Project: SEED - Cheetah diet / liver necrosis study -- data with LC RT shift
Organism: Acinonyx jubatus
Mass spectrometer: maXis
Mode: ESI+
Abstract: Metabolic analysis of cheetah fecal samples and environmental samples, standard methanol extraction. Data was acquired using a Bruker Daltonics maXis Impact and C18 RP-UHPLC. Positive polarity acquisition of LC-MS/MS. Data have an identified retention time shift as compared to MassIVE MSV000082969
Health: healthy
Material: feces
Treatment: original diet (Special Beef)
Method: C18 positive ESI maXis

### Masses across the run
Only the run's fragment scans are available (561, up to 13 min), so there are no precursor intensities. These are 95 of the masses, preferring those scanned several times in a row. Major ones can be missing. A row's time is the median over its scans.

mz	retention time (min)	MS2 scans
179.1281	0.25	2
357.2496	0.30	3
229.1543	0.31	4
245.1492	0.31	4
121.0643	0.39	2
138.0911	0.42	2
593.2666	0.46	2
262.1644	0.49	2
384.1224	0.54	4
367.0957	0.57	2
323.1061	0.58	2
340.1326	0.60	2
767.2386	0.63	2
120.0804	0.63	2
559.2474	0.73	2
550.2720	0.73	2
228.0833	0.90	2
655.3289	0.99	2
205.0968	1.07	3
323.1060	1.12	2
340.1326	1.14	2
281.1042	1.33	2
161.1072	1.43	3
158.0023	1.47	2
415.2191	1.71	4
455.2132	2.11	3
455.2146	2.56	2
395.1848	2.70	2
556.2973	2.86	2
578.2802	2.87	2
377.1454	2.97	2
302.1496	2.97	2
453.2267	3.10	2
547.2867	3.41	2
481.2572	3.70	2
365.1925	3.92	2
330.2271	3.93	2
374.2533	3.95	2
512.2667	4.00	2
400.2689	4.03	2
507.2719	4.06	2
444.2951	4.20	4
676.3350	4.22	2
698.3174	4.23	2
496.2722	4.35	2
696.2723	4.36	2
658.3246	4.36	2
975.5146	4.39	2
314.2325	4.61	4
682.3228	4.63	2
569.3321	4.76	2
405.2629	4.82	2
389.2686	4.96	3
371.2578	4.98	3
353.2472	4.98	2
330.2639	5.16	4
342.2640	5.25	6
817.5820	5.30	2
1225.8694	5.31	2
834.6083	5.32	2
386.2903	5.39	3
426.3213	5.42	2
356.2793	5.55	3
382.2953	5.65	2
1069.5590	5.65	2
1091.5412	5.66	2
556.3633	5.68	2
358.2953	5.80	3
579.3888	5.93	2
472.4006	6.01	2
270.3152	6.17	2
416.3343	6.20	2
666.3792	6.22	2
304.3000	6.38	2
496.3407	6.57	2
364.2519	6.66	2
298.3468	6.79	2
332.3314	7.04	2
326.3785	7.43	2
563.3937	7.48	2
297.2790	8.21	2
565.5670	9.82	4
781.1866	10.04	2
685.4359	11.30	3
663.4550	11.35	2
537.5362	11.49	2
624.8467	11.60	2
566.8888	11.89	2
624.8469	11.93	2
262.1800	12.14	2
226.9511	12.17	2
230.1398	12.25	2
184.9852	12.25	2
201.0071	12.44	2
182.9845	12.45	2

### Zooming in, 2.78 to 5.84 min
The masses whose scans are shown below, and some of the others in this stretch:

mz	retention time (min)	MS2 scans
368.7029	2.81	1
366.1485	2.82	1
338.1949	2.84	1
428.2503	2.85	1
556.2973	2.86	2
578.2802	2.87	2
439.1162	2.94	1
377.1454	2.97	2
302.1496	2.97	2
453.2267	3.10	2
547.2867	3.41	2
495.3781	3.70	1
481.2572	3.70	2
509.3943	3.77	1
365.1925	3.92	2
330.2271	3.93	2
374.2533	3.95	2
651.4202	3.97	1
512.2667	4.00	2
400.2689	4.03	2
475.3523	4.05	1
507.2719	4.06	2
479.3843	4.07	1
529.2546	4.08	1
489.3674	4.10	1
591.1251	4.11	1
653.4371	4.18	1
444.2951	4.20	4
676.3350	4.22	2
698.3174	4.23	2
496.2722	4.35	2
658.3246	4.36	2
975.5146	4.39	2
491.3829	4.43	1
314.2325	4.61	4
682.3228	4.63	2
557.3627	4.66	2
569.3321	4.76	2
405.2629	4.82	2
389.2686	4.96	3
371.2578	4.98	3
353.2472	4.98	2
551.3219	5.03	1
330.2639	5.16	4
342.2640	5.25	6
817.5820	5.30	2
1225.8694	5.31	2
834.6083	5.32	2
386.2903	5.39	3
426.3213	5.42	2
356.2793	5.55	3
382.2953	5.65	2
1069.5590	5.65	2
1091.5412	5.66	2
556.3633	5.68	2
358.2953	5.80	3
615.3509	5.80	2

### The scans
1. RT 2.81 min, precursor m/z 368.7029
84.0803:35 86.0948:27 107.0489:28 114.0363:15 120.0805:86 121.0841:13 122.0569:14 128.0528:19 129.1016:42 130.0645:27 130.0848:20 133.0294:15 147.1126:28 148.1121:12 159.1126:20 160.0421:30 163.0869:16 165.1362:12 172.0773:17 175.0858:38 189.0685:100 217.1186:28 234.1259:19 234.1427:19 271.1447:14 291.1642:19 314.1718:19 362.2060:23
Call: Low-mass fragments fit 159.1126 C7H15N2O2+, 148.1121 C10H14N+, 147.1126 C6H15N2O2+, 130.0645 C9H8N+, 120.0805 C8H10N+, 107.0489 C7H7O+, 84.0803 C5H10N+.

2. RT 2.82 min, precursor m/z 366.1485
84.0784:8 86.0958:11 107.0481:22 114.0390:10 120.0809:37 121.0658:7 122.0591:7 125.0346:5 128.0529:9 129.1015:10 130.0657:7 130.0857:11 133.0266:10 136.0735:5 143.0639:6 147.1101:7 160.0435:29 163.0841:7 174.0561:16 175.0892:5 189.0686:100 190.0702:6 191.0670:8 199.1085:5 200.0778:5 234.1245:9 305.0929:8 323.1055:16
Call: Formula candidates: C17H24N3O4S+ 0.11. Low-mass fragments fit 130.0857 C6H12NO2+, 120.0809 C8H10N+, 86.0958 C5H12N+.

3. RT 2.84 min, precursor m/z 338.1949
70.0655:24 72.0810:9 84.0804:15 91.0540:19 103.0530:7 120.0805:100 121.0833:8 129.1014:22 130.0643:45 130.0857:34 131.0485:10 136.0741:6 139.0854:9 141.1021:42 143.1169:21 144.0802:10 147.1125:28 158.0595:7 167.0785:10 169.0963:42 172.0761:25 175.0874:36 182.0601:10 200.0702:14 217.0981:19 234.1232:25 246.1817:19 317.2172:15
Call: Low-mass fragments fit 147.1125 C6H15N2O2+, 144.0802 C10H10N+, 141.1021 C7H13N2O+, 130.0857 C6H12NO2+, 130.0643 C9H8N+, 120.0805 C8H10N+, 91.0540 C7H7+, 84.0804 C5H10N+, 72.0810 C4H10N+, 70.0655 C4H8N+.

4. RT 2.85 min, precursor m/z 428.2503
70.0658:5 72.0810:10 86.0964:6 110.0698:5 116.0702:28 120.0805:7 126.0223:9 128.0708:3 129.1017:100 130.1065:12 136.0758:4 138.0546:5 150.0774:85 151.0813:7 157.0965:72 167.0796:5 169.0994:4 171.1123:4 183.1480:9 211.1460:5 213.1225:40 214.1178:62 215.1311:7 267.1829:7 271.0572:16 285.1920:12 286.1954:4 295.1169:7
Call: Tentatively CC(C)C(NC(=O)CN)C(=O)NCC(=O)NC(C(=O)N1CCCC1C(=O)O)C(C)C or a related isomer (C19H33N5O6, [M+H]+). Estimated probability 0.59. Likely class: Polypeptides.
Peak formulas, by exact mass: 70.0658 C4H8N+ | 72.0810 C4H10N+ | 86.0964 C5H12N+ | 116.0702 C5H10NO2+ | 120.0805 C8H10N+ | 129.1017 C6H13N2O+ | 136.0758 C8H10NO+ | 138.0546 C7H8NO2+ | 150.0774 C6H8N5+ | 157.0965 C7H13N2O2+ | 171.1123 C8H15N2O2+ | 183.1480 C10H19N2O+ | 213.1225 C10H17N2O3+ | 214.1178 C9H16N3O3+ | 285.1920 C13H25N4O3+ | 295.1169 C15H19O6+

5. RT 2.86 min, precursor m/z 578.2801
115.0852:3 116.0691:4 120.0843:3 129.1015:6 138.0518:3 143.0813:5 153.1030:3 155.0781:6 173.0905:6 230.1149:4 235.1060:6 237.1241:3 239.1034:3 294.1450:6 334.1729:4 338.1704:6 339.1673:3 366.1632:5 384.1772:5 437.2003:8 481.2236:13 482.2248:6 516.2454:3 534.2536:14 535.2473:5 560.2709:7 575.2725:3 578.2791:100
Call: C25H41N5NaO9+; most likely C25H41N5O9 as [M+Na]+. No structure assigned. Another ion of the same compound would help confirm this. Estimated probability 0.91.
Peak formulas, by exact mass: 129.1015 C6H13N2O+ | 138.0518 C5H9NNaO2+ | 143.0813 C6H11N2O2+ | 155.0781 C5H12N2NaO2+ | 230.1149 C12H17NNaO2+ | 235.1060 C10H13N5O2+• | 237.1241 C15H18NaO+ | 239.1034 C14H16NaO2+ | 334.1729 C15H25N3NaO4+ | 339.1673 C18H24N2NaO3+ | 366.1632 C15H25N3NaO6+ | 481.2236 C20H34N4NaO8+ | 535.2473 C24H38N3NaO9+• | 578.2791 precursor

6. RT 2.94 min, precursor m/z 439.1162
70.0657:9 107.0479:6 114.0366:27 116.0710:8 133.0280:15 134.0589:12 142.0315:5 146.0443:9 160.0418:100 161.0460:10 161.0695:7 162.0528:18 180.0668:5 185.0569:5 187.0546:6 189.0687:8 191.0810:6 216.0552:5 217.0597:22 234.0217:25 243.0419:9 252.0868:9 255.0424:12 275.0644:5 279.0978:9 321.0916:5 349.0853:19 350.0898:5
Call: Best ion formula, uncertain: C19H23N2O8S+. Estimated probability 0.69.
Peak formulas, by exact mass: 70.0657 C4H8N+ | 114.0366 C5H8NS+ | 116.0710 C5H10NO2+ | 133.0280 C8H5O2+ | 134.0589 C8H8NO+ | 142.0315 C6H8NOS+ | 146.0443 C5H8NO4+ | 160.0418 C6H10NO2S+ | 191.0810 C10H11N2O2+ | 217.0597 C11H9N2O3+ | 234.0217 C11H8NO3S+ | 243.0419 C9H11N2O4S+ | 252.0868 C12H14NO5+ | 275.0644 C13H11N2O5+ | 279.0978 C13H15N2O5+ | 349.0853 C16H17N2O5S+

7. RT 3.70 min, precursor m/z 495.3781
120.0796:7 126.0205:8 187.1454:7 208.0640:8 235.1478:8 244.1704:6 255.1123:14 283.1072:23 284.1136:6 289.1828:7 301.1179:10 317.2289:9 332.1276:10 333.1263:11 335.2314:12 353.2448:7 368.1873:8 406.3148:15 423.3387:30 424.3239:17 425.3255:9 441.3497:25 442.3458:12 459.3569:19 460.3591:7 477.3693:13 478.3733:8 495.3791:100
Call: Best ion formula, uncertain: C28H51N2O5+.

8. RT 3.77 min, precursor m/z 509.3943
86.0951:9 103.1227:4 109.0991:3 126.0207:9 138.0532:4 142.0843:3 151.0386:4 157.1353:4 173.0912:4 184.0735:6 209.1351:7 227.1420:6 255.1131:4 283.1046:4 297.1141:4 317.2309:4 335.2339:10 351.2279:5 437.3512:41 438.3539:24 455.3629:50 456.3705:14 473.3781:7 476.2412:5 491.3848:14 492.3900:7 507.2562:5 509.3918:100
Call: Best ion formula, uncertain: C29H53N2O5+. Estimated probability 0.84.
Peak formulas, by exact mass: 103.1227 C5H15N2+ | 151.0386 C8H7O3+ | 173.0912 C7H13N2O3+ | 227.1420 C16H19O+ | 317.2309 C17H33O5+ | 351.2279 C19H31N2O4+ | 437.3512 C29H45N2O+ | 455.3629 C29H47N2O2+ | 456.3705 C29H48N2O2+• | 491.3848 C29H51N2O4+ | 509.3918 precursor

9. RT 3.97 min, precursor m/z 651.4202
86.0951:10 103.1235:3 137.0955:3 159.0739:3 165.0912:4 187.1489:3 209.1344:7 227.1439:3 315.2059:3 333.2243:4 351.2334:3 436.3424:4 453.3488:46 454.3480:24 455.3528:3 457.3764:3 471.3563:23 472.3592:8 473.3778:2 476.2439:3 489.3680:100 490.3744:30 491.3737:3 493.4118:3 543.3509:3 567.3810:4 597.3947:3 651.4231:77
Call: Mass differences fit C6H10O5 to 489.3680, C6H12O6 to 471.3563.

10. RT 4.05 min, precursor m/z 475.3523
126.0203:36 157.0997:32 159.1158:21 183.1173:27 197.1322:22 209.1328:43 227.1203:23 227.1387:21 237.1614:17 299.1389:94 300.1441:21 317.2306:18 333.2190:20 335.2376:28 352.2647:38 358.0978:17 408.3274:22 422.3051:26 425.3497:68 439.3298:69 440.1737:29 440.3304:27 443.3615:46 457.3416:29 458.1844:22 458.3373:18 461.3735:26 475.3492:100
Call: Mass differences fit H2O to 457.3416, 2 H2O to 439.3298. Low-mass fragments fit 159.1158 C12H15+.

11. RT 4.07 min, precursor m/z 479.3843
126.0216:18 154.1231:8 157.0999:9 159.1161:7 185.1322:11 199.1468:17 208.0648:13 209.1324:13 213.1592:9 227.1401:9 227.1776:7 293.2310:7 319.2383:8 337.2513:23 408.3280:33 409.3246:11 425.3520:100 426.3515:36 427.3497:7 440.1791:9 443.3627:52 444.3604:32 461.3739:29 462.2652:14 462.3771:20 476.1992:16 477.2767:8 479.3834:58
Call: Likely Putrescine-CA, CC(CCC(=O)NCCCCN)C1CCC2C3C(O)CC4CC(O)CCC4(C)C3CC(O)C12C or a close isomer (C28H50N2O4, [M+H]+). Estimated probability 0.87. Likely class: Steroids and steroid derivatives.
Peak formulas, by exact mass: 154.1231 C9H16NO+ | 157.0999 C12H13+ | 159.1161 C12H15+ | 185.1322 C14H17+ | 199.1468 C15H19+ | 209.1324 C16H17+ | 213.1592 C11H21N2O2+ | 319.2383 C19H31N2O2+ | 425.3520 C28H45N2O+ | 443.3627 C28H47N2O2+ | 461.3739 C28H49N2O3+ | 479.3834 precursor
Candidates for C28H50N2O4 [M+H]+, with the chance of each: Putrescine-CA, CC(CCC(=O)NCCCCN)C1CCC2C3C(O)CC4CC(O)CCC4(C)C3CC(O)C12C (0.47) | CC(CCC(=O)NCCCCN)C1CCC2C3C(O)C(O)C4CC(O)CCC4(C)C3CCC12C (in silico) (0.03) | none of these (0.50)

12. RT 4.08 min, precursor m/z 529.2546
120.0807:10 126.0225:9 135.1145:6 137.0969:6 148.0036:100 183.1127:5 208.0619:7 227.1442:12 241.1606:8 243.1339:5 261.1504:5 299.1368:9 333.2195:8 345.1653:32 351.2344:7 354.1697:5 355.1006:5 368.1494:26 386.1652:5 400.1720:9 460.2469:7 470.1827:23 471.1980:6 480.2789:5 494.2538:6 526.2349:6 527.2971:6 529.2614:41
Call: Best ion formula, uncertain: C23H42N2NaO8S+. Another ion of the same compound would help confirm this. Estimated probability 0.70.
Peak formulas, by exact mass: 120.0807 C8H10N+ | 126.0225 C2H8NO3S+ | 148.0036 C2H7NNaO3S+ | 183.1127 C9H15N2O2+ | 227.1442 C11H24NaOS+ | 241.1606 C14H25OS+ | 351.2344 C21H35O2S+ | 354.1697 C16H29NNaO4S+ | 368.1494 C16H27NNaO5S+ | 470.1827 C20H33NNaO8S+

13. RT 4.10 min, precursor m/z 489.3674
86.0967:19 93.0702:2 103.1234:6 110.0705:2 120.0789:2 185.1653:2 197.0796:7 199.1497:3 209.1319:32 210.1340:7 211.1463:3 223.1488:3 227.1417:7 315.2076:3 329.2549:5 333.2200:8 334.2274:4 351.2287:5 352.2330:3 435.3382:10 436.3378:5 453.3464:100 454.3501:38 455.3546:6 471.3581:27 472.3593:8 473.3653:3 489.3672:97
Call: Mass differences fit 2 H2O to 453.3464. Low-mass fragments fit 103.1234 C5H15N2+, 86.0967 C5H12N+.

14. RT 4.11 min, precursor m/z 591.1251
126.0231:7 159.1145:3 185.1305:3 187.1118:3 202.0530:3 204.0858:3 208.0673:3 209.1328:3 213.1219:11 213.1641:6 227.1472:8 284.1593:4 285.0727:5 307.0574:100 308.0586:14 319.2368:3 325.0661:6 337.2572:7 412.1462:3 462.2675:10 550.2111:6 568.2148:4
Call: Ion formula C32H24NaO10+; adduct and structure open. A better scan would help confirm this. Estimated probability 0.97.
Peak formulas, by exact mass: 285.0727 C14H14NaO5+ | 307.0574 C16H12NaO5+ | 325.0661 C16H14NaO6+

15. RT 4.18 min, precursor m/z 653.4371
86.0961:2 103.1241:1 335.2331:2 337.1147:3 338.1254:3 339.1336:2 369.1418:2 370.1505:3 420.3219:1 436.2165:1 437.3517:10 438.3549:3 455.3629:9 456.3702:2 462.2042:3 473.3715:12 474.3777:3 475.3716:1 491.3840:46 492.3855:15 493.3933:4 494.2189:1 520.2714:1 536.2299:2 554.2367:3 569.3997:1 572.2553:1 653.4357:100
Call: Mass differences fit C6H10O5 to 491.3840, C6H12O6 to 473.3715.

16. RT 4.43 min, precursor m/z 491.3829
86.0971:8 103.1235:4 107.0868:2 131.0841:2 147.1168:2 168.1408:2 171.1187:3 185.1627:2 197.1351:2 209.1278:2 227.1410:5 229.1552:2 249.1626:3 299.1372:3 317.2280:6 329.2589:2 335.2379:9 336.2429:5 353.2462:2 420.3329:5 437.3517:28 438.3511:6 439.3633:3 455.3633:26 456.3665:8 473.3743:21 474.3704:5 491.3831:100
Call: Best ion formula, uncertain: C29H51N2O4+. A better scan would help confirm this. Estimated probability 0.75.
Peak formulas, by exact mass: 86.0971 C5H12N+ | 103.1235 C5H15N2+ | 147.1168 C11H15+ | 209.1278 C11H17N2O2+ | 249.1626 C19H21+ | 329.2589 C21H33N2O+ | 420.3329 C25H44N2O3+• | 437.3517 C29H45N2O+ | 455.3633 C29H47N2O2+ | 473.3743 C29H49N2O3+ | 491.3831 precursor

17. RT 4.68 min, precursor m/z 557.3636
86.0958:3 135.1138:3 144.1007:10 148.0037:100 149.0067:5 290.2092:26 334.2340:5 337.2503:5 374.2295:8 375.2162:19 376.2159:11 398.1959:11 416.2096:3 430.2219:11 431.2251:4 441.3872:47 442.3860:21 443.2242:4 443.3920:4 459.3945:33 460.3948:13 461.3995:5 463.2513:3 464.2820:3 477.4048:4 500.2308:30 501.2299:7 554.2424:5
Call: Best ion formula, uncertain: C29H53N2O6S+. A better scan would help confirm this.

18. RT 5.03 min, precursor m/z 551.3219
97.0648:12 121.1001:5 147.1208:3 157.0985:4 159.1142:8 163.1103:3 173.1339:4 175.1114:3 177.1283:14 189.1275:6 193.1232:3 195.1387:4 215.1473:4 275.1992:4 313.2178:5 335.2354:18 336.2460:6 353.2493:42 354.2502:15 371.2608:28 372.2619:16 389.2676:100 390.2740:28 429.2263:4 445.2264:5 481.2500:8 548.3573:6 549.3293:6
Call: Mass differences fit C6H10O5 to 389.2676. Low-mass fragments fit 97.0648 C6H9O+.

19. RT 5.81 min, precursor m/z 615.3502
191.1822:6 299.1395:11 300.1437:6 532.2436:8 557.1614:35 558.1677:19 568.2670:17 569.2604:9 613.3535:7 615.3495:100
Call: Ion formula C33H52NaO9+; adduct and structure open. Another ion of the same compound would help confirm this.

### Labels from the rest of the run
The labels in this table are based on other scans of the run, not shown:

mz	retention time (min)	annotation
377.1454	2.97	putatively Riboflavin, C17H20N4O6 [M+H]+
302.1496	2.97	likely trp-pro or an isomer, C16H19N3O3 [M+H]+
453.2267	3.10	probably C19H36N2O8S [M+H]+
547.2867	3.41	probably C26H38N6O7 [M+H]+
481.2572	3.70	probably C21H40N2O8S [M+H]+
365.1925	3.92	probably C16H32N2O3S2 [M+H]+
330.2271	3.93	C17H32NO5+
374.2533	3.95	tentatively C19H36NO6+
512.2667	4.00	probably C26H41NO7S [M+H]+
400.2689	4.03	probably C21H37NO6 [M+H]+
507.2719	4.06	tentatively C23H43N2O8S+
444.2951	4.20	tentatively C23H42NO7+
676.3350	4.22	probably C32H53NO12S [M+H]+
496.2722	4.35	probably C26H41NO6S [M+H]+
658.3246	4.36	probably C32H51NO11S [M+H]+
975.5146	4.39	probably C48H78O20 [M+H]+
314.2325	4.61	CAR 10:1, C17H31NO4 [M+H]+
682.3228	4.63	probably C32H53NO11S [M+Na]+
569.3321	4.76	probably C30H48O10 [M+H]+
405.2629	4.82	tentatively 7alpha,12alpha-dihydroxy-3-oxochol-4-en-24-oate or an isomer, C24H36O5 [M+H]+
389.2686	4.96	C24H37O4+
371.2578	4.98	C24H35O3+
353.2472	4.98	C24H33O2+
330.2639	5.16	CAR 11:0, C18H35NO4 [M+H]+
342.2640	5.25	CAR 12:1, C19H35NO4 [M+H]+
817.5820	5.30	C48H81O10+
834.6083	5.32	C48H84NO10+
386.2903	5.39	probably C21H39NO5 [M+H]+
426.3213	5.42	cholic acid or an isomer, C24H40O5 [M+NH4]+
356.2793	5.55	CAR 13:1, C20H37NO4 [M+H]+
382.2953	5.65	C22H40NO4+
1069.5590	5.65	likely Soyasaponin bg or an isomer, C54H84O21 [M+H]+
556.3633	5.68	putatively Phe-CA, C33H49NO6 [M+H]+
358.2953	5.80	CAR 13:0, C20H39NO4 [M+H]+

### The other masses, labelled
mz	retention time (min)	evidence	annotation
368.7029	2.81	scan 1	unknown
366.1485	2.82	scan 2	unknown
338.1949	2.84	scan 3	unknown
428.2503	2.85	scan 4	tentatively CC(C)C(NC(=O)CN)C(=O)NCC(=O)NC(C(=O)N1CCCC1C(=O)O)C(C)C or an isomer, C19H33N5O6 [M+H]+
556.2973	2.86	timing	probably [M+H]+ of the molecule that gives 578.2802 (C25H41N5O9)
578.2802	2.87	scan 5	probably C25H41N5O9 [M+Na]+
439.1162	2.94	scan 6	tentatively C19H23N2O8S+
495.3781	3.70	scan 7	tentatively C28H51N2O5+
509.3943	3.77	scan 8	tentatively C29H53N2O5+
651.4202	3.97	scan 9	unknown
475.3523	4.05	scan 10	unknown
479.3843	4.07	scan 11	likely Putrescine-CA or an isomer, C28H50N2O4 [M+H]+
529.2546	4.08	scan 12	tentatively C23H42N2NaO8S+
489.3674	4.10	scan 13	unknown
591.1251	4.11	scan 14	probably C32H24NaO10+
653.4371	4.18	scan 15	unknown
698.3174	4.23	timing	probably [M+Na]+ of the molecule that gives 676.3350 (C32H53NO12S)
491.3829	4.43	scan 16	tentatively C29H51N2O4+
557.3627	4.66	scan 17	tentatively C29H53N2O6S+
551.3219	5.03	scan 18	unknown
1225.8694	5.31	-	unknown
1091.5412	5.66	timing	probably [M+Na]+ of the molecule that gives 1069.5590 (likely Soyasaponin bg or an isomer)
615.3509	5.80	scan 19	probably C33H52NaO9+

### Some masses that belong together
- At 2.87 min, 2 masses probably come from one molecule, C25H41N5O9: 578.2802 [M+Na]+ and 556.2973 [M+H]+.
- At 4.22 min, 2 masses probably come from one molecule, C32H53NO12S: 676.3350 [M+H]+ and 698.3174 [M+Na]+.
- At 5.65 min, 2 masses probably come from one molecule, likely Soyasaponin bg or an isomer (C54H84O21): 1069.5590 [M+H]+ and 1091.5412 [M+Na]+.